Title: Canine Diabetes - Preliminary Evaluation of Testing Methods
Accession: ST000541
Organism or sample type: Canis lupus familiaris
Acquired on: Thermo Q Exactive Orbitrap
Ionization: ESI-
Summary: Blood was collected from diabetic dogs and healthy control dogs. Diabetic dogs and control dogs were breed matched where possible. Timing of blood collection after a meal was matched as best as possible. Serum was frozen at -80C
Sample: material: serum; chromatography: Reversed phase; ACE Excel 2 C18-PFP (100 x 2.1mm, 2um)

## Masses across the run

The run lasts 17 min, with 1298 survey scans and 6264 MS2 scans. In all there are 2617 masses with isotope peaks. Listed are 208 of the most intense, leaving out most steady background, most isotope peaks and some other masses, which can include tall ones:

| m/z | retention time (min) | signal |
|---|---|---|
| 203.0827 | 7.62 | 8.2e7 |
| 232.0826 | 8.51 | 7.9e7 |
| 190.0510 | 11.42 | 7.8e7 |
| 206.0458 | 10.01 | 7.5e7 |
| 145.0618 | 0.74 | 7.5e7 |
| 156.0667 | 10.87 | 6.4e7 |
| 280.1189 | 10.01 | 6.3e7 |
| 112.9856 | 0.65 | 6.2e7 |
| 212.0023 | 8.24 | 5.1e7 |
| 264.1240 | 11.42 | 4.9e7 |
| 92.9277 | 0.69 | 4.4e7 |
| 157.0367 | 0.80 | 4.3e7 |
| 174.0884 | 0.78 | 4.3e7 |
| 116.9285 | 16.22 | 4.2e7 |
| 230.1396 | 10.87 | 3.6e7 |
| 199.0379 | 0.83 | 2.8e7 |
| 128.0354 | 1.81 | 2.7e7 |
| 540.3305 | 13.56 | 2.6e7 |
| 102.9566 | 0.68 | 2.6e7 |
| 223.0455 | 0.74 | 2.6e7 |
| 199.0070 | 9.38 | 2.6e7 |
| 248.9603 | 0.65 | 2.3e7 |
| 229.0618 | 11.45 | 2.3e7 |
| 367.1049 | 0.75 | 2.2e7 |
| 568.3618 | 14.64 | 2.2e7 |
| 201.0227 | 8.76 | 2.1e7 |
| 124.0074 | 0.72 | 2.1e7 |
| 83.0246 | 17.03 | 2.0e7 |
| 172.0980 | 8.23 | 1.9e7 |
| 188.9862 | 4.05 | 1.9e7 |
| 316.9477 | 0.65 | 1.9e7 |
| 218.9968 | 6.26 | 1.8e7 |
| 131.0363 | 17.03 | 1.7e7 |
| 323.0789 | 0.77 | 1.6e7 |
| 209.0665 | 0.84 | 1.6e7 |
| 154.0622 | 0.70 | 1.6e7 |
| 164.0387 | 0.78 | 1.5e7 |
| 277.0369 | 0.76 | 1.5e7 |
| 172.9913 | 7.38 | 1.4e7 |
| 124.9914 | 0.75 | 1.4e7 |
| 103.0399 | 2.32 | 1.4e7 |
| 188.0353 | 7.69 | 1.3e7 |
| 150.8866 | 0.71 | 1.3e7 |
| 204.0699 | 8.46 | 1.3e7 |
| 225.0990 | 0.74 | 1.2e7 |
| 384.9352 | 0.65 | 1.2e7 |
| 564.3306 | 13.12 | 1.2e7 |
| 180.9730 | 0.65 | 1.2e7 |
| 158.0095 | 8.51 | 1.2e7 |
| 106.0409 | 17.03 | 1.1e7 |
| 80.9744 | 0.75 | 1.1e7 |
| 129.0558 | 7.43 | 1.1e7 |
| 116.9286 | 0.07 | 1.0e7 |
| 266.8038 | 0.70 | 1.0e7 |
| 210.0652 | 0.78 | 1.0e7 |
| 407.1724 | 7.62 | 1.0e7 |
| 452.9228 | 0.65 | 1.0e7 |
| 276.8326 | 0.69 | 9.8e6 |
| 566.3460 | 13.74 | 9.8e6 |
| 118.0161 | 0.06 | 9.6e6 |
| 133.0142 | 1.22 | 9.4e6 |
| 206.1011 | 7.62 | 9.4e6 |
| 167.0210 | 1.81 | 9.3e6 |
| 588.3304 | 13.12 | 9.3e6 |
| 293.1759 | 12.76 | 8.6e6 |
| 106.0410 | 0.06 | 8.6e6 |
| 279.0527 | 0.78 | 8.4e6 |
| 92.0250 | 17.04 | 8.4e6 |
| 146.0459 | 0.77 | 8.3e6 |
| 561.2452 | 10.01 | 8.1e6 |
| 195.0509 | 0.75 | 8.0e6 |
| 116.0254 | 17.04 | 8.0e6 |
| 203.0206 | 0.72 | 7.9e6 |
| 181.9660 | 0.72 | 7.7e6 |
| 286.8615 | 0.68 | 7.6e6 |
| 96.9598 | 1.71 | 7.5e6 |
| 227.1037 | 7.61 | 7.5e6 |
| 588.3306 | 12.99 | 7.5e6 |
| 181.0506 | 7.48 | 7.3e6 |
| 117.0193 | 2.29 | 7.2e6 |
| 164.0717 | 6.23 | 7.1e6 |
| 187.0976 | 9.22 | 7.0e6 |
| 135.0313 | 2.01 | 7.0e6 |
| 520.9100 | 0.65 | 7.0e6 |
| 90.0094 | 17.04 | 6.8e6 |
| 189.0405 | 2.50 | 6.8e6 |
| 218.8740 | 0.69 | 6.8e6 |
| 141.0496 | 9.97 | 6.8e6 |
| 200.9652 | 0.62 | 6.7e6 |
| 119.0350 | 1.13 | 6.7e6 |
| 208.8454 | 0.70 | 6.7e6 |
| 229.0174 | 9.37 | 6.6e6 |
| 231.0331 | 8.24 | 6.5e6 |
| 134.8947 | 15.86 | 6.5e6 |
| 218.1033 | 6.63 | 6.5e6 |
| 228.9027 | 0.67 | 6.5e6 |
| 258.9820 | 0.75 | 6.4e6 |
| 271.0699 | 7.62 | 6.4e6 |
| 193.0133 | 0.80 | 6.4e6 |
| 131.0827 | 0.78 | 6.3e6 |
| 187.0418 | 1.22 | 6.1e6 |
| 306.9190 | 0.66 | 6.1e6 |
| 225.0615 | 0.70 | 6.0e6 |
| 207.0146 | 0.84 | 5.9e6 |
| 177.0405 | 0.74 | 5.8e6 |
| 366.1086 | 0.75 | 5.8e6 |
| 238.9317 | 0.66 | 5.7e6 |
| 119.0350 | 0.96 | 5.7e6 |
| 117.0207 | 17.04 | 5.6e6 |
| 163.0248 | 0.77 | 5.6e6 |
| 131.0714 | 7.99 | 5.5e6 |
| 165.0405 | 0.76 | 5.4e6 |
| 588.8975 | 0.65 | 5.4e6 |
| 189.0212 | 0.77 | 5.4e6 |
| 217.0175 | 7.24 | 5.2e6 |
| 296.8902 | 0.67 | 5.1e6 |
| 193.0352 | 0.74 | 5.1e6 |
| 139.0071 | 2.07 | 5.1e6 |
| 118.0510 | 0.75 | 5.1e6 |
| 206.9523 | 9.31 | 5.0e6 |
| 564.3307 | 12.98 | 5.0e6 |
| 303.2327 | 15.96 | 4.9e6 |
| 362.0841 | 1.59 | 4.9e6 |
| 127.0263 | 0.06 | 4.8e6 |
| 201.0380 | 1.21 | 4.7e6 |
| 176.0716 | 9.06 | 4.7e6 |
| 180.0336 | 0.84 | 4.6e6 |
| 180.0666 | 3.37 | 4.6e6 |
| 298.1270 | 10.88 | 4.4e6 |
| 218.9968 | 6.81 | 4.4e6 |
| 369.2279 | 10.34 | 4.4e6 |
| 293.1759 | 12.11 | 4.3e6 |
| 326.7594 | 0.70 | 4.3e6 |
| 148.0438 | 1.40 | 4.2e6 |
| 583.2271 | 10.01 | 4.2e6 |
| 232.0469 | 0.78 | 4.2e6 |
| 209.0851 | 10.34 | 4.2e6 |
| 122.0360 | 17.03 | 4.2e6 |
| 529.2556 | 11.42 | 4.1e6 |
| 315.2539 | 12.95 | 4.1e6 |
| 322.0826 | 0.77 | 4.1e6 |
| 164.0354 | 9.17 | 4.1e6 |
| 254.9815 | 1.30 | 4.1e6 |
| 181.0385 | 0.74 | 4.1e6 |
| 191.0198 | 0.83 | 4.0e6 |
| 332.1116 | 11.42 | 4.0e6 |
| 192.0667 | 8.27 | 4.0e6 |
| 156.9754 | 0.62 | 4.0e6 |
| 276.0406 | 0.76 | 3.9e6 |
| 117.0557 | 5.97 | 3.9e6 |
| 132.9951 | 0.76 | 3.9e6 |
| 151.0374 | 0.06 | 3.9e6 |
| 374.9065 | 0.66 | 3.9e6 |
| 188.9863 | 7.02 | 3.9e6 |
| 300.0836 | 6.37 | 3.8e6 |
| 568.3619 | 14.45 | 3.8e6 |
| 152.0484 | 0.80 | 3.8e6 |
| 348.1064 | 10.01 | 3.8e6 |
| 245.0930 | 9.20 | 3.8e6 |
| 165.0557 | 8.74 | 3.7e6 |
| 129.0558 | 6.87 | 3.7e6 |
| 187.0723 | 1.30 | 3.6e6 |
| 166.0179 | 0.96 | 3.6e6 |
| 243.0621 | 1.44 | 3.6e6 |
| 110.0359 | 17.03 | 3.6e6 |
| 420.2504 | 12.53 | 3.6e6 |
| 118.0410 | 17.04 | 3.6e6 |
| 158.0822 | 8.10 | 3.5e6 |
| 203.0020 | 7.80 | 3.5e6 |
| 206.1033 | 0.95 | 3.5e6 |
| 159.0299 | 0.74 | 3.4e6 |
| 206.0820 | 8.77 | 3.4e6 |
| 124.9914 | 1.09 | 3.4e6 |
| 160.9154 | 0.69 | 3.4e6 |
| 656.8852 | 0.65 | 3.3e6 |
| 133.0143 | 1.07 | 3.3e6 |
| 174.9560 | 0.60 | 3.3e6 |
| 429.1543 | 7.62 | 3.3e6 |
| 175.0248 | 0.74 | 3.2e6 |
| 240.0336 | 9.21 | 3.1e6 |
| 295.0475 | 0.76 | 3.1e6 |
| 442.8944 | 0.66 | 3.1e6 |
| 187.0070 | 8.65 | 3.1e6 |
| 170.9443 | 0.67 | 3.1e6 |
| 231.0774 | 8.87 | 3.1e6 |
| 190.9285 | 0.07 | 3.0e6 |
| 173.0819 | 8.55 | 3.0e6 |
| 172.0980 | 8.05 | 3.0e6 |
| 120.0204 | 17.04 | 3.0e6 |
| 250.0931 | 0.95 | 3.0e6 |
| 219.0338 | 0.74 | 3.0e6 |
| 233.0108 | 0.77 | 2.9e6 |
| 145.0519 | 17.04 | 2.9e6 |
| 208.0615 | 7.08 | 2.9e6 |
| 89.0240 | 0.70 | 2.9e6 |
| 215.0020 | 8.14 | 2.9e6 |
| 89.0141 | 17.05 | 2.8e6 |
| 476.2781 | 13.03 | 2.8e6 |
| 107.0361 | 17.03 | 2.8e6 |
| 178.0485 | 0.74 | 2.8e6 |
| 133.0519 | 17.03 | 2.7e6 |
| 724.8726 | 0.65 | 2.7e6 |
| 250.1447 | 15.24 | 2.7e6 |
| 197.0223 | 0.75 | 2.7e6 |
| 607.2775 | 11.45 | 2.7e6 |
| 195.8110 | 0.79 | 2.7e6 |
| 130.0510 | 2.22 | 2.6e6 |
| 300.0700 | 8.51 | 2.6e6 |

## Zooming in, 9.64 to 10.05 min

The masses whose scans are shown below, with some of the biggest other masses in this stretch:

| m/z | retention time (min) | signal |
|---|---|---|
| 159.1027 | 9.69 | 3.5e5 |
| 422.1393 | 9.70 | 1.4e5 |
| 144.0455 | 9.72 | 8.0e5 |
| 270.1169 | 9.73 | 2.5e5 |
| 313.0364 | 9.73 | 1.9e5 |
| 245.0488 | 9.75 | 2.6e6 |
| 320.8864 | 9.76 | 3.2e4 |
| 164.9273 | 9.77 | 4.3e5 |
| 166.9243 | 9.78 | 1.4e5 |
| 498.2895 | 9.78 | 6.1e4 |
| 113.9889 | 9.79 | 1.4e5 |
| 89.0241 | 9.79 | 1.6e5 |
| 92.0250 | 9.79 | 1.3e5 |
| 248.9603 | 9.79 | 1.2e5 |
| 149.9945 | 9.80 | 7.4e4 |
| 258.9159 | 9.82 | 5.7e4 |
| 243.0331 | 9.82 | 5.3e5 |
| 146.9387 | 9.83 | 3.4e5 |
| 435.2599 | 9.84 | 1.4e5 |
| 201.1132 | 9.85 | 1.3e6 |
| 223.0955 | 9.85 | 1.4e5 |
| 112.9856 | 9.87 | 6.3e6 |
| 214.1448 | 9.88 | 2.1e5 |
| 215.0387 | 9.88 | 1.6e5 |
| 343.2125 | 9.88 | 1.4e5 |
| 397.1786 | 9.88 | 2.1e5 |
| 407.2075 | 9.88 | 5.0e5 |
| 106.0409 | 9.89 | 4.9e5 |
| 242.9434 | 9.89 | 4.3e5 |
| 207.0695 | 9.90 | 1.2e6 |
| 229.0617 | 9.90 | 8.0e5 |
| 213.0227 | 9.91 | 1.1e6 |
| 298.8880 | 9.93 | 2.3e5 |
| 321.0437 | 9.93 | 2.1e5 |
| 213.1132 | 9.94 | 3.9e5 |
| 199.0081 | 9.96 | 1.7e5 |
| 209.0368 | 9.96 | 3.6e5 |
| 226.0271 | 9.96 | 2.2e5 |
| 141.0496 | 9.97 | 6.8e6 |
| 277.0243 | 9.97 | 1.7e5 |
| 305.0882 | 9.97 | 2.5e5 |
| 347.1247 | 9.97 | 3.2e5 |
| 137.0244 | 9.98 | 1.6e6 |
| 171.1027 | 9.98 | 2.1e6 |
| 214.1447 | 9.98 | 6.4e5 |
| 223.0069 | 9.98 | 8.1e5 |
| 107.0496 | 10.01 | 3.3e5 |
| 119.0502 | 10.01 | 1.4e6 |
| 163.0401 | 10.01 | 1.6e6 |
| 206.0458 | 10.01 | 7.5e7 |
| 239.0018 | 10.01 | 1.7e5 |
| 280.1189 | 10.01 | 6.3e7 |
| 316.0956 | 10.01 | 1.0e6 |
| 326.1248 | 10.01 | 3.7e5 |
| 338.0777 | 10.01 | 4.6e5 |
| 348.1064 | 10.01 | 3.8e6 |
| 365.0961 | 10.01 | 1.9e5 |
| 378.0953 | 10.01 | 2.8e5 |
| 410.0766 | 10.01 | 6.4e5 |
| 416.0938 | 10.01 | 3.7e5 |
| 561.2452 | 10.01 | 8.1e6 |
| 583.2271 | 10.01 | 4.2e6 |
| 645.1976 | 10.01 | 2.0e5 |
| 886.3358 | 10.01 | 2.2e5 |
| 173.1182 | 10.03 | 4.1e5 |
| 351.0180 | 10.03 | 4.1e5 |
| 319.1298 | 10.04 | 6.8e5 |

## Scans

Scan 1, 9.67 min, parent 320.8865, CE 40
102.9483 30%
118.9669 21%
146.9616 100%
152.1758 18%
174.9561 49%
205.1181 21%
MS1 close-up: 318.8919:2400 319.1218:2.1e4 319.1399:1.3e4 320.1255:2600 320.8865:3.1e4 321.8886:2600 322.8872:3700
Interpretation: Likely inorganic or metal-containing ion.

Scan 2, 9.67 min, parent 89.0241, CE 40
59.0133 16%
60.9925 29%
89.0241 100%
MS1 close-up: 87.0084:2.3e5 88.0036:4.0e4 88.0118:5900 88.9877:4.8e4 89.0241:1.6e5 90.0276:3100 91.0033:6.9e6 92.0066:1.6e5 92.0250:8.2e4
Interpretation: Losses from the precursor: C2H4 to 60.9925, CH2O to 59.0133. C3H5O3-; most likely C3H6O3 as [M-H]-. No structure assigned. This scan alone may not settle the call.
Candidates for C3H6O3 [M-H]-, with the chance of each: 0.32 Lactic acid, CC(O)C(=O)O; 0.13 Dihydroxyacetone, O=C(CO)CO; 0.08 oxetane-2,2-diol, OC1(O)CCO1; 0.06 3-hydroxypropionic acid, O=C(O)CCO; 0.05 prop-2-ene-1,1,1-triol, C=CC(O)(O)O; 0.36 none of these

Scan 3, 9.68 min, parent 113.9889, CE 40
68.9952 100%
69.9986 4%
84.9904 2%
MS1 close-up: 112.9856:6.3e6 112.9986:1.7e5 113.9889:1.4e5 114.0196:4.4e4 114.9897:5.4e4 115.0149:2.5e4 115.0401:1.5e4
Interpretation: [M-H]- of C2HF3O2, probably Trifluoroacetic acid, O=C(O)C(F)(F)F. Likely class: Carboxylic acids and derivatives. The selected precursor is its M+1 isotope peak.

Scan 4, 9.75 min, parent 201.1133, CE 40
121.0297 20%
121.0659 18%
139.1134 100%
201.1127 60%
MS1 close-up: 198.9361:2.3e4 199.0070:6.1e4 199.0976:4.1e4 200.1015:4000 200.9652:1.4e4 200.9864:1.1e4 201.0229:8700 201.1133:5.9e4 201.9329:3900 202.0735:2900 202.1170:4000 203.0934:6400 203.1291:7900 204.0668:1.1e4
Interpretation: C10H17O4-; most likely C10H18O4 as [M-H]-. No structure assigned.
Candidates for C10H18O4 [M-H]-, with the chance of each: 0.16 Sebacic acid, O=C(O)CCCCCCCCC(=O)O; 0.84 none of these

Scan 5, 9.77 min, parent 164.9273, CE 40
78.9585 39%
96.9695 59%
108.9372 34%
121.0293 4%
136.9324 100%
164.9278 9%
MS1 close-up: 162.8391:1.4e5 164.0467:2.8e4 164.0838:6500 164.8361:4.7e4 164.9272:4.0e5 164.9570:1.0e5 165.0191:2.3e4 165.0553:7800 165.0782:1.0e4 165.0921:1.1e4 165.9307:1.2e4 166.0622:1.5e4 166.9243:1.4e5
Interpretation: Likely inorganic or metal-containing ion.

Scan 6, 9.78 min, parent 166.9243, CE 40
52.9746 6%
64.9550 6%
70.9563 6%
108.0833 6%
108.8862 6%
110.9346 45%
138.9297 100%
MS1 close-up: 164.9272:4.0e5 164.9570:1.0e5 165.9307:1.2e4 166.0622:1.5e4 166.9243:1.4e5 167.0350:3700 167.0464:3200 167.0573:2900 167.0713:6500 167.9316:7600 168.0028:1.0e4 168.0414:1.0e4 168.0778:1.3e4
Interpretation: Likely inorganic or metal-containing ion.

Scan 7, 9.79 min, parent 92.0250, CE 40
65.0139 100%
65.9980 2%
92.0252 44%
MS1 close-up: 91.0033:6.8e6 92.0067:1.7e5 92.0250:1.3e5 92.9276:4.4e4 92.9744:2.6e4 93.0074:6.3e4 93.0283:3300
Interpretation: C4H2N3-; most likely C4H3N3 as [M-H]-. No structure assigned. Likely class: Organonitrogen compounds.
Candidates for C4H3N3 [M-H]-, with the chance of each: 0.29 2-(aminomethylidene)propanedinitrile, N#CC(C#N)=CN; 0.05 2-aminobut-2-enedinitrile, N#CC=C(N)C#N; 0.04 1H-pyrazole-4-carbonitrile, N#Cc1cn[nH]c1; 0.62 none of these

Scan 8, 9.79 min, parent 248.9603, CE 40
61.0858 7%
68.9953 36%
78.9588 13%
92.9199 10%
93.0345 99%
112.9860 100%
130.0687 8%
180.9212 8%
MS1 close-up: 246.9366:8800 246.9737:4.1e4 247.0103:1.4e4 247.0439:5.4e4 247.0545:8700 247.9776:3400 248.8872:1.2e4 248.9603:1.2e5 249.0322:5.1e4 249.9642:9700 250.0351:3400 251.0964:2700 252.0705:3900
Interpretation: Likely inorganic or metal-containing ion. This scan alone may not settle the call.

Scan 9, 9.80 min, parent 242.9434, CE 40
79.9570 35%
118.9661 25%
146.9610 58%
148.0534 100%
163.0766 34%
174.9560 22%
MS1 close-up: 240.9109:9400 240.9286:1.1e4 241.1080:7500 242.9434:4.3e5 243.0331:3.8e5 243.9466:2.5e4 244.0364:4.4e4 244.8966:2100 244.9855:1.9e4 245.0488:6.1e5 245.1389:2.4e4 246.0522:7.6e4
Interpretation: Likely inorganic or metal-containing ion. This scan alone may not settle the call.

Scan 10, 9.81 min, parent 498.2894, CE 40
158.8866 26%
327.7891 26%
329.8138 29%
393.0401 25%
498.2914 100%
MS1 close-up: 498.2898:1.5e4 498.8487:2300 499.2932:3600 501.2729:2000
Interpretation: Ion formula probably C26H44NO6S-. Much of the strong signal is not assigned to this ion.

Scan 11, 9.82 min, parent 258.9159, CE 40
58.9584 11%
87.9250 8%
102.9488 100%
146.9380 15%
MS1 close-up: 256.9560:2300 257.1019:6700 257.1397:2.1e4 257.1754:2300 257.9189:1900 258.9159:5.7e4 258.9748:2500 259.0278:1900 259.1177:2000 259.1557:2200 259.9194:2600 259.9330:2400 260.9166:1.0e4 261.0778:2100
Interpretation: Likely inorganic or metal-containing ion.

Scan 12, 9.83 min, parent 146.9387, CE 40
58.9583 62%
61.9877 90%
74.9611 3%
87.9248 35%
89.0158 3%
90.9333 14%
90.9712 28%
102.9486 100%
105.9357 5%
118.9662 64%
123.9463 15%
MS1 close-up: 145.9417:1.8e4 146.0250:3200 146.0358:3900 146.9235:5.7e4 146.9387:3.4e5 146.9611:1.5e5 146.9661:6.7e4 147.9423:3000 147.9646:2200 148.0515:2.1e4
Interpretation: Likely inorganic or metal-containing ion.

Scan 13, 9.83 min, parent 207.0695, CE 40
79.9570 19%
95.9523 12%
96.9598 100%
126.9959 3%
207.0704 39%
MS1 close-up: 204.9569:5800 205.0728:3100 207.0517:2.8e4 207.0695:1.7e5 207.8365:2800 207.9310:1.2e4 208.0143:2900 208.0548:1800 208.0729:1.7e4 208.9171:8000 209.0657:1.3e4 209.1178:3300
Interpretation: C8H15O4S-; most likely C8H16O4S as [M-H]-. No structure assigned. Likely class: Organic sulfuric acids and derivatives.

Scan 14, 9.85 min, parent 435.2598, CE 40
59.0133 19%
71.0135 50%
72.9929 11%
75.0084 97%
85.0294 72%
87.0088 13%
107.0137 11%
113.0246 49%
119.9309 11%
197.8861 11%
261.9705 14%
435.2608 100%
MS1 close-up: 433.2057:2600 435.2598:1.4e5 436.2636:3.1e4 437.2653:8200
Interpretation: Composition C21H39O9-; not identified further.

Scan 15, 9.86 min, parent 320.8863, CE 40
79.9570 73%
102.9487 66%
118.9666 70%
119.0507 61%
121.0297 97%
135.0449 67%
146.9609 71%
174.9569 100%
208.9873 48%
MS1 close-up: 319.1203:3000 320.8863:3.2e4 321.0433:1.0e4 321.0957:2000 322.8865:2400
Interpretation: Likely inorganic or metal-containing ion.

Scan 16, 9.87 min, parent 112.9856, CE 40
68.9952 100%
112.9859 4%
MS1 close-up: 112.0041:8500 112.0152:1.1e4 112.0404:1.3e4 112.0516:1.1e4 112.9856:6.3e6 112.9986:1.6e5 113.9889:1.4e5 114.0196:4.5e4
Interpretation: Composition C2F3O2-; not identified further. Likely class: Carboxylic acids and derivatives. Possibly formed in the source.

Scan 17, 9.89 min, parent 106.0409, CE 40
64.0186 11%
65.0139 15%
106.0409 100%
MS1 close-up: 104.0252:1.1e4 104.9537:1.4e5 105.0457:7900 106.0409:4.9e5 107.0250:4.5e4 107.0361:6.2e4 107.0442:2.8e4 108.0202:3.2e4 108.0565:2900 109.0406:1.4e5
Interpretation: C5H4N3-; most likely C5H5N3 as [M-H]-. No structure assigned.
Candidates for C5H5N3 [M-H]-, with the chance of each: 0.06 2-(1-aminoethylidene)propanedinitrile, CC(N)=C(C#N)C#N; 0.05 CC(CC#N)=NC#N (in silico); 0.89 none of these

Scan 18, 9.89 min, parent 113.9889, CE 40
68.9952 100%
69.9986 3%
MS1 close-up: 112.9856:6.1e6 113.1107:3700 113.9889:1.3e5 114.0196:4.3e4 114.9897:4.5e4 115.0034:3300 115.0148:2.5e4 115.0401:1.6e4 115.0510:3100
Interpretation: [M-H]- of C2HF3O2, probably Trifluoroacetic acid, O=C(O)C(F)(F)F. Likely class: Carboxylic acids and derivatives. The selected precursor is its M+1 isotope peak.

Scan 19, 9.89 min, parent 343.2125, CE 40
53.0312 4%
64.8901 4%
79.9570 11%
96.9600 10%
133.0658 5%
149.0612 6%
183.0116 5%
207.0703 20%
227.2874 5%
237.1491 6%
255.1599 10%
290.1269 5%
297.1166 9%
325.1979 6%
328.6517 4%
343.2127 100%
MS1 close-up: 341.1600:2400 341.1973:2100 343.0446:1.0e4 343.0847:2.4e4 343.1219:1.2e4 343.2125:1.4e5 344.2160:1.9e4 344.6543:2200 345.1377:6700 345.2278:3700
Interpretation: Ion formula probably C18H31O6-. This scan alone may not settle the call.

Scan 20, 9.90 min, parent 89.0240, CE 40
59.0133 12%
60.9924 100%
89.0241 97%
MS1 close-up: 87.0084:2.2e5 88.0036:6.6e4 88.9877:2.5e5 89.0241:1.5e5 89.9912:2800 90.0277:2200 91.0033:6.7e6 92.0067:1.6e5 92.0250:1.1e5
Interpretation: Losses from the precursor: C2H4 to 60.9924. C3H5O3-; most likely C3H6O3 as [M-H]-. No structure assigned. This scan alone may not settle the call. The spectrum may be mixed.
Candidates for C3H6O3 [M-H]-, with the chance of each: 0.32 Lactic acid, CC(O)C(=O)O; 0.13 Dihydroxyacetone, O=C(CO)CO; 0.08 oxetane-2,2-diol, OC1(O)CCO1; 0.06 3-hydroxypropionic acid, O=C(O)CCO; 0.05 prop-2-ene-1,1,1-triol, C=CC(O)(O)O; 0.36 none of these

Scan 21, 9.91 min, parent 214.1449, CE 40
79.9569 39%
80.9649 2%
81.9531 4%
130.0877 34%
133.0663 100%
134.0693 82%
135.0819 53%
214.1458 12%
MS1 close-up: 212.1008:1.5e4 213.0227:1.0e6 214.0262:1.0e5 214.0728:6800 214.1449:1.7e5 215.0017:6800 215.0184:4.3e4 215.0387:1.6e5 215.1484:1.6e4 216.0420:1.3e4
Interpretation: C11H20NO3-; most likely C11H21NO3 as [M-H]-. No structure assigned. Likely class: Carboxylic acids and derivatives.

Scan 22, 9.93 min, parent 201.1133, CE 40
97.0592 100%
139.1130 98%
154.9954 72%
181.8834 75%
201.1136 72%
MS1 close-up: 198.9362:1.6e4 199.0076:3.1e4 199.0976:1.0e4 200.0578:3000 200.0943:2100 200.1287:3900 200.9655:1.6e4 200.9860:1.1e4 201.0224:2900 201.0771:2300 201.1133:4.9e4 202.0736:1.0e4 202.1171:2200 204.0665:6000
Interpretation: C10H17O4-; most likely C10H18O4 as [M-H]-. No structure assigned. Much of the strong signal is not assigned to this ion.

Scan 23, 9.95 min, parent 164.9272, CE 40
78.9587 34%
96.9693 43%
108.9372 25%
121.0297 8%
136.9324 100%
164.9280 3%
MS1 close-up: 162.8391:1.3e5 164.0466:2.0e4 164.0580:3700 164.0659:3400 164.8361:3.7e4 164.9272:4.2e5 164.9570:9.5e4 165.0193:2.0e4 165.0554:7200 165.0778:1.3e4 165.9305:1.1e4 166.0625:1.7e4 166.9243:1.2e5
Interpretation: Likely inorganic or metal-containing ion.

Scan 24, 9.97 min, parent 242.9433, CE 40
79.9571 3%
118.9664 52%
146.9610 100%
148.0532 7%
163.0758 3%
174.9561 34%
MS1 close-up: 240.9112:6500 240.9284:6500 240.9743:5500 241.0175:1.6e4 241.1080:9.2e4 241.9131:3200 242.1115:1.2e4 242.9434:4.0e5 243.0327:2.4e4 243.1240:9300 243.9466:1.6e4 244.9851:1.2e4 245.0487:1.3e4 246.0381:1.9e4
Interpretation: Likely inorganic or metal-containing ion. This scan alone may not settle the call.

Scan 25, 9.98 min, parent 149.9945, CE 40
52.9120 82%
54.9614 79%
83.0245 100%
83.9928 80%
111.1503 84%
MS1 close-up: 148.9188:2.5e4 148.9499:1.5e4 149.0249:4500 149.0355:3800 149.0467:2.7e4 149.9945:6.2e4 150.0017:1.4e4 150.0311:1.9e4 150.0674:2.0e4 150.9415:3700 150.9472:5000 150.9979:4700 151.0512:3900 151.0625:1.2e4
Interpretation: Likely inorganic or metal-containing ion. This scan alone may not settle the call.

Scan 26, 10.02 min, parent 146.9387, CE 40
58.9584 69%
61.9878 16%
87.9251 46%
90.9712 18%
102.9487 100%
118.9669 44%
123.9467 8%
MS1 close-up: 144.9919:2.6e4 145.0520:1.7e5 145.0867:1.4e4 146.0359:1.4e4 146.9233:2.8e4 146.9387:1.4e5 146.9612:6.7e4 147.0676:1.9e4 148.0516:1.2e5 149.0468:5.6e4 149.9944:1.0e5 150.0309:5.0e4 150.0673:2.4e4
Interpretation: Likely inorganic or metal-containing ion.

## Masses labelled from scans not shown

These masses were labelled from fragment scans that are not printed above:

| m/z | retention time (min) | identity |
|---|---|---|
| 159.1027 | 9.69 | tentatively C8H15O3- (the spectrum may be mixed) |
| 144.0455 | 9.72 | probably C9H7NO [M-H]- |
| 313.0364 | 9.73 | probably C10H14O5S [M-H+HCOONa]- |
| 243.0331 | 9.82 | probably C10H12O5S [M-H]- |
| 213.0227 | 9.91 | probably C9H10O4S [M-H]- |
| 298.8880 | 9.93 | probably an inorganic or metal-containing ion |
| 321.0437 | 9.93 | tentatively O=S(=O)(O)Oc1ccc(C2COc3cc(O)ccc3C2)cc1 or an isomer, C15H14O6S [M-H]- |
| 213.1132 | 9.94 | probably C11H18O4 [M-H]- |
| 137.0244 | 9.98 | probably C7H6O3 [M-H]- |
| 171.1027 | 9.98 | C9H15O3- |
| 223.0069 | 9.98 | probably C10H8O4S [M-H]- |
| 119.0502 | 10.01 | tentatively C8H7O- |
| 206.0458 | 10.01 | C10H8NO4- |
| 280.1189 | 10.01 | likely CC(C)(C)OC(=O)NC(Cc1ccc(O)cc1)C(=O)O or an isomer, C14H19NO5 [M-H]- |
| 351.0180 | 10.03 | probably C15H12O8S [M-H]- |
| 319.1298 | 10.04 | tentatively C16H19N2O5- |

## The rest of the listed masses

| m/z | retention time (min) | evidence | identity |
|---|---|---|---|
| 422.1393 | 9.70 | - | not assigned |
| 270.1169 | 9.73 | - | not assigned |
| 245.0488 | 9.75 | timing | probably [M-H]- of the molecule that gives 313.0364 (C10H14O5S) |
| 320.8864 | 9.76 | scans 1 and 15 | probably an inorganic or metal-containing ion |
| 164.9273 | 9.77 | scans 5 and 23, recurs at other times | probably an inorganic or metal-containing ion (perhaps background, or a peak's tail) |
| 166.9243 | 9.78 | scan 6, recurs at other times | probably an inorganic or metal-containing ion (perhaps background, or a peak's tail) |
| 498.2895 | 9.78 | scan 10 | tentatively C26H44NO6S- (the spectrum may be mixed) |
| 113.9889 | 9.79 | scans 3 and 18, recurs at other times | perhaps an isotope peak of C2F3O2- (perhaps background, or a peak's tail) |
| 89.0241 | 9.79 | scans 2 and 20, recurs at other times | probably C3H6O3 [M-H]- (perhaps background, or a peak's tail) |
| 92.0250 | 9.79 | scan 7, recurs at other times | probably C4H3N3 [M-H]- (perhaps background, or a peak's tail) |
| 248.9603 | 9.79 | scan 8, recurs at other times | probably an inorganic or metal-containing ion (perhaps background, or a peak's tail) |
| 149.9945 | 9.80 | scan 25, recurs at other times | probably an inorganic or metal-containing ion (perhaps background, or a peak's tail) |
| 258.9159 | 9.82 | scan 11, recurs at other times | probably an inorganic or metal-containing ion (perhaps background, or a peak's tail) |
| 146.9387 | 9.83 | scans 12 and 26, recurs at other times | probably an inorganic or metal-containing ion (perhaps background, or a peak's tail) |
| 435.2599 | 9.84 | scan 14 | C21H39O9- |
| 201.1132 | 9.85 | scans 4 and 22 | probably C10H18O4 [M-H]- |
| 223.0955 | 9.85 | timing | probably [M+Na-2H]- of the molecule that gives 201.1132 (C10H18O4) |
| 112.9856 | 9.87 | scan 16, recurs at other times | C2F3O2- (perhaps background, or a peak's tail) |
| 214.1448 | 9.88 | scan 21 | probably C11H21NO3 [M-H]- |
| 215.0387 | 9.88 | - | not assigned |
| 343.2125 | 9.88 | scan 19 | tentatively C18H31O6- |
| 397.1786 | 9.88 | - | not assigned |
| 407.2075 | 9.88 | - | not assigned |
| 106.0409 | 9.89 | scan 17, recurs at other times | probably C5H5N3 [M-H]- (perhaps background, or a peak's tail) |
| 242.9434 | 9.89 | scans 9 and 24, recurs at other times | probably an inorganic or metal-containing ion (perhaps background, or a peak's tail) |
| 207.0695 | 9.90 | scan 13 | probably C8H16O4S [M-H]- |
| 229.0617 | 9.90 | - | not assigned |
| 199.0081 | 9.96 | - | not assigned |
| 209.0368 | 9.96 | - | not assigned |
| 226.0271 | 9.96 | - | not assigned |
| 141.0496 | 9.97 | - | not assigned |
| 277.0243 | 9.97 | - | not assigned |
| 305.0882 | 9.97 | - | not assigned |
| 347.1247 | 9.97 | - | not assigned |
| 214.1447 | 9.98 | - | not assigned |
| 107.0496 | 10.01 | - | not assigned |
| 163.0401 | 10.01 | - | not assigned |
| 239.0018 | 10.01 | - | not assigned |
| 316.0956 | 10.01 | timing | probably [M+Cl]- of the molecule that gives 280.1189 (likely CC(C)(C)OC(=O)NC(Cc1ccc(O)cc1)C(=O)O or an isomer) |
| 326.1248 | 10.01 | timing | probably [M+HCOO]- of the molecule that gives 280.1189 (likely CC(C)(C)OC(=O)NC(Cc1ccc(O)cc1)C(=O)O or an isomer) |
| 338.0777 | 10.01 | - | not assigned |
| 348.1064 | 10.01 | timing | probably [M-H+HCOONa]- of the molecule that gives 280.1189 (likely CC(C)(C)OC(=O)NC(Cc1ccc(O)cc1)C(=O)O or an isomer) |
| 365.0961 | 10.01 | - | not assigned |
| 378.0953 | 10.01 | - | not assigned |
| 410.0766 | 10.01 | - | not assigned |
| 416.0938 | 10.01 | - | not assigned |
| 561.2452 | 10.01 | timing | probably [2M-H]- of the molecule that gives 280.1189 (likely CC(C)(C)OC(=O)NC(Cc1ccc(O)cc1)C(=O)O or an isomer) |
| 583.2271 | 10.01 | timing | probably [2M+Na-2H]- of the molecule that gives 280.1189 (likely CC(C)(C)OC(=O)NC(Cc1ccc(O)cc1)C(=O)O or an isomer) |
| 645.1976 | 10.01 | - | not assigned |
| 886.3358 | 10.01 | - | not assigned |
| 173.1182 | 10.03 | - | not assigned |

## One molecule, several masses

- At 9.73 min, 2 masses probably come from one molecule, C10H14O5S: 313.0364 [M-H+HCOONa]- and 245.0488 [M-H]-.
- At 9.85 min, 2 masses probably come from one molecule, C10H18O4: 201.1132 [M-H]- and 223.0955 [M+Na-2H]-.
- At 10.01 min, 6 masses probably come from one molecule, likely CC(C)(C)OC(=O)NC(Cc1ccc(O)cc1)C(=O)O or an isomer (C14H19NO5): 280.1189 [M-H]-, 326.1248 [M+HCOO]-, 316.0956 [M+Cl]-, 348.1064 [M-H+HCOONa]-, 561.2452 [2M-H]- and 583.2271 [2M+Na-2H]-.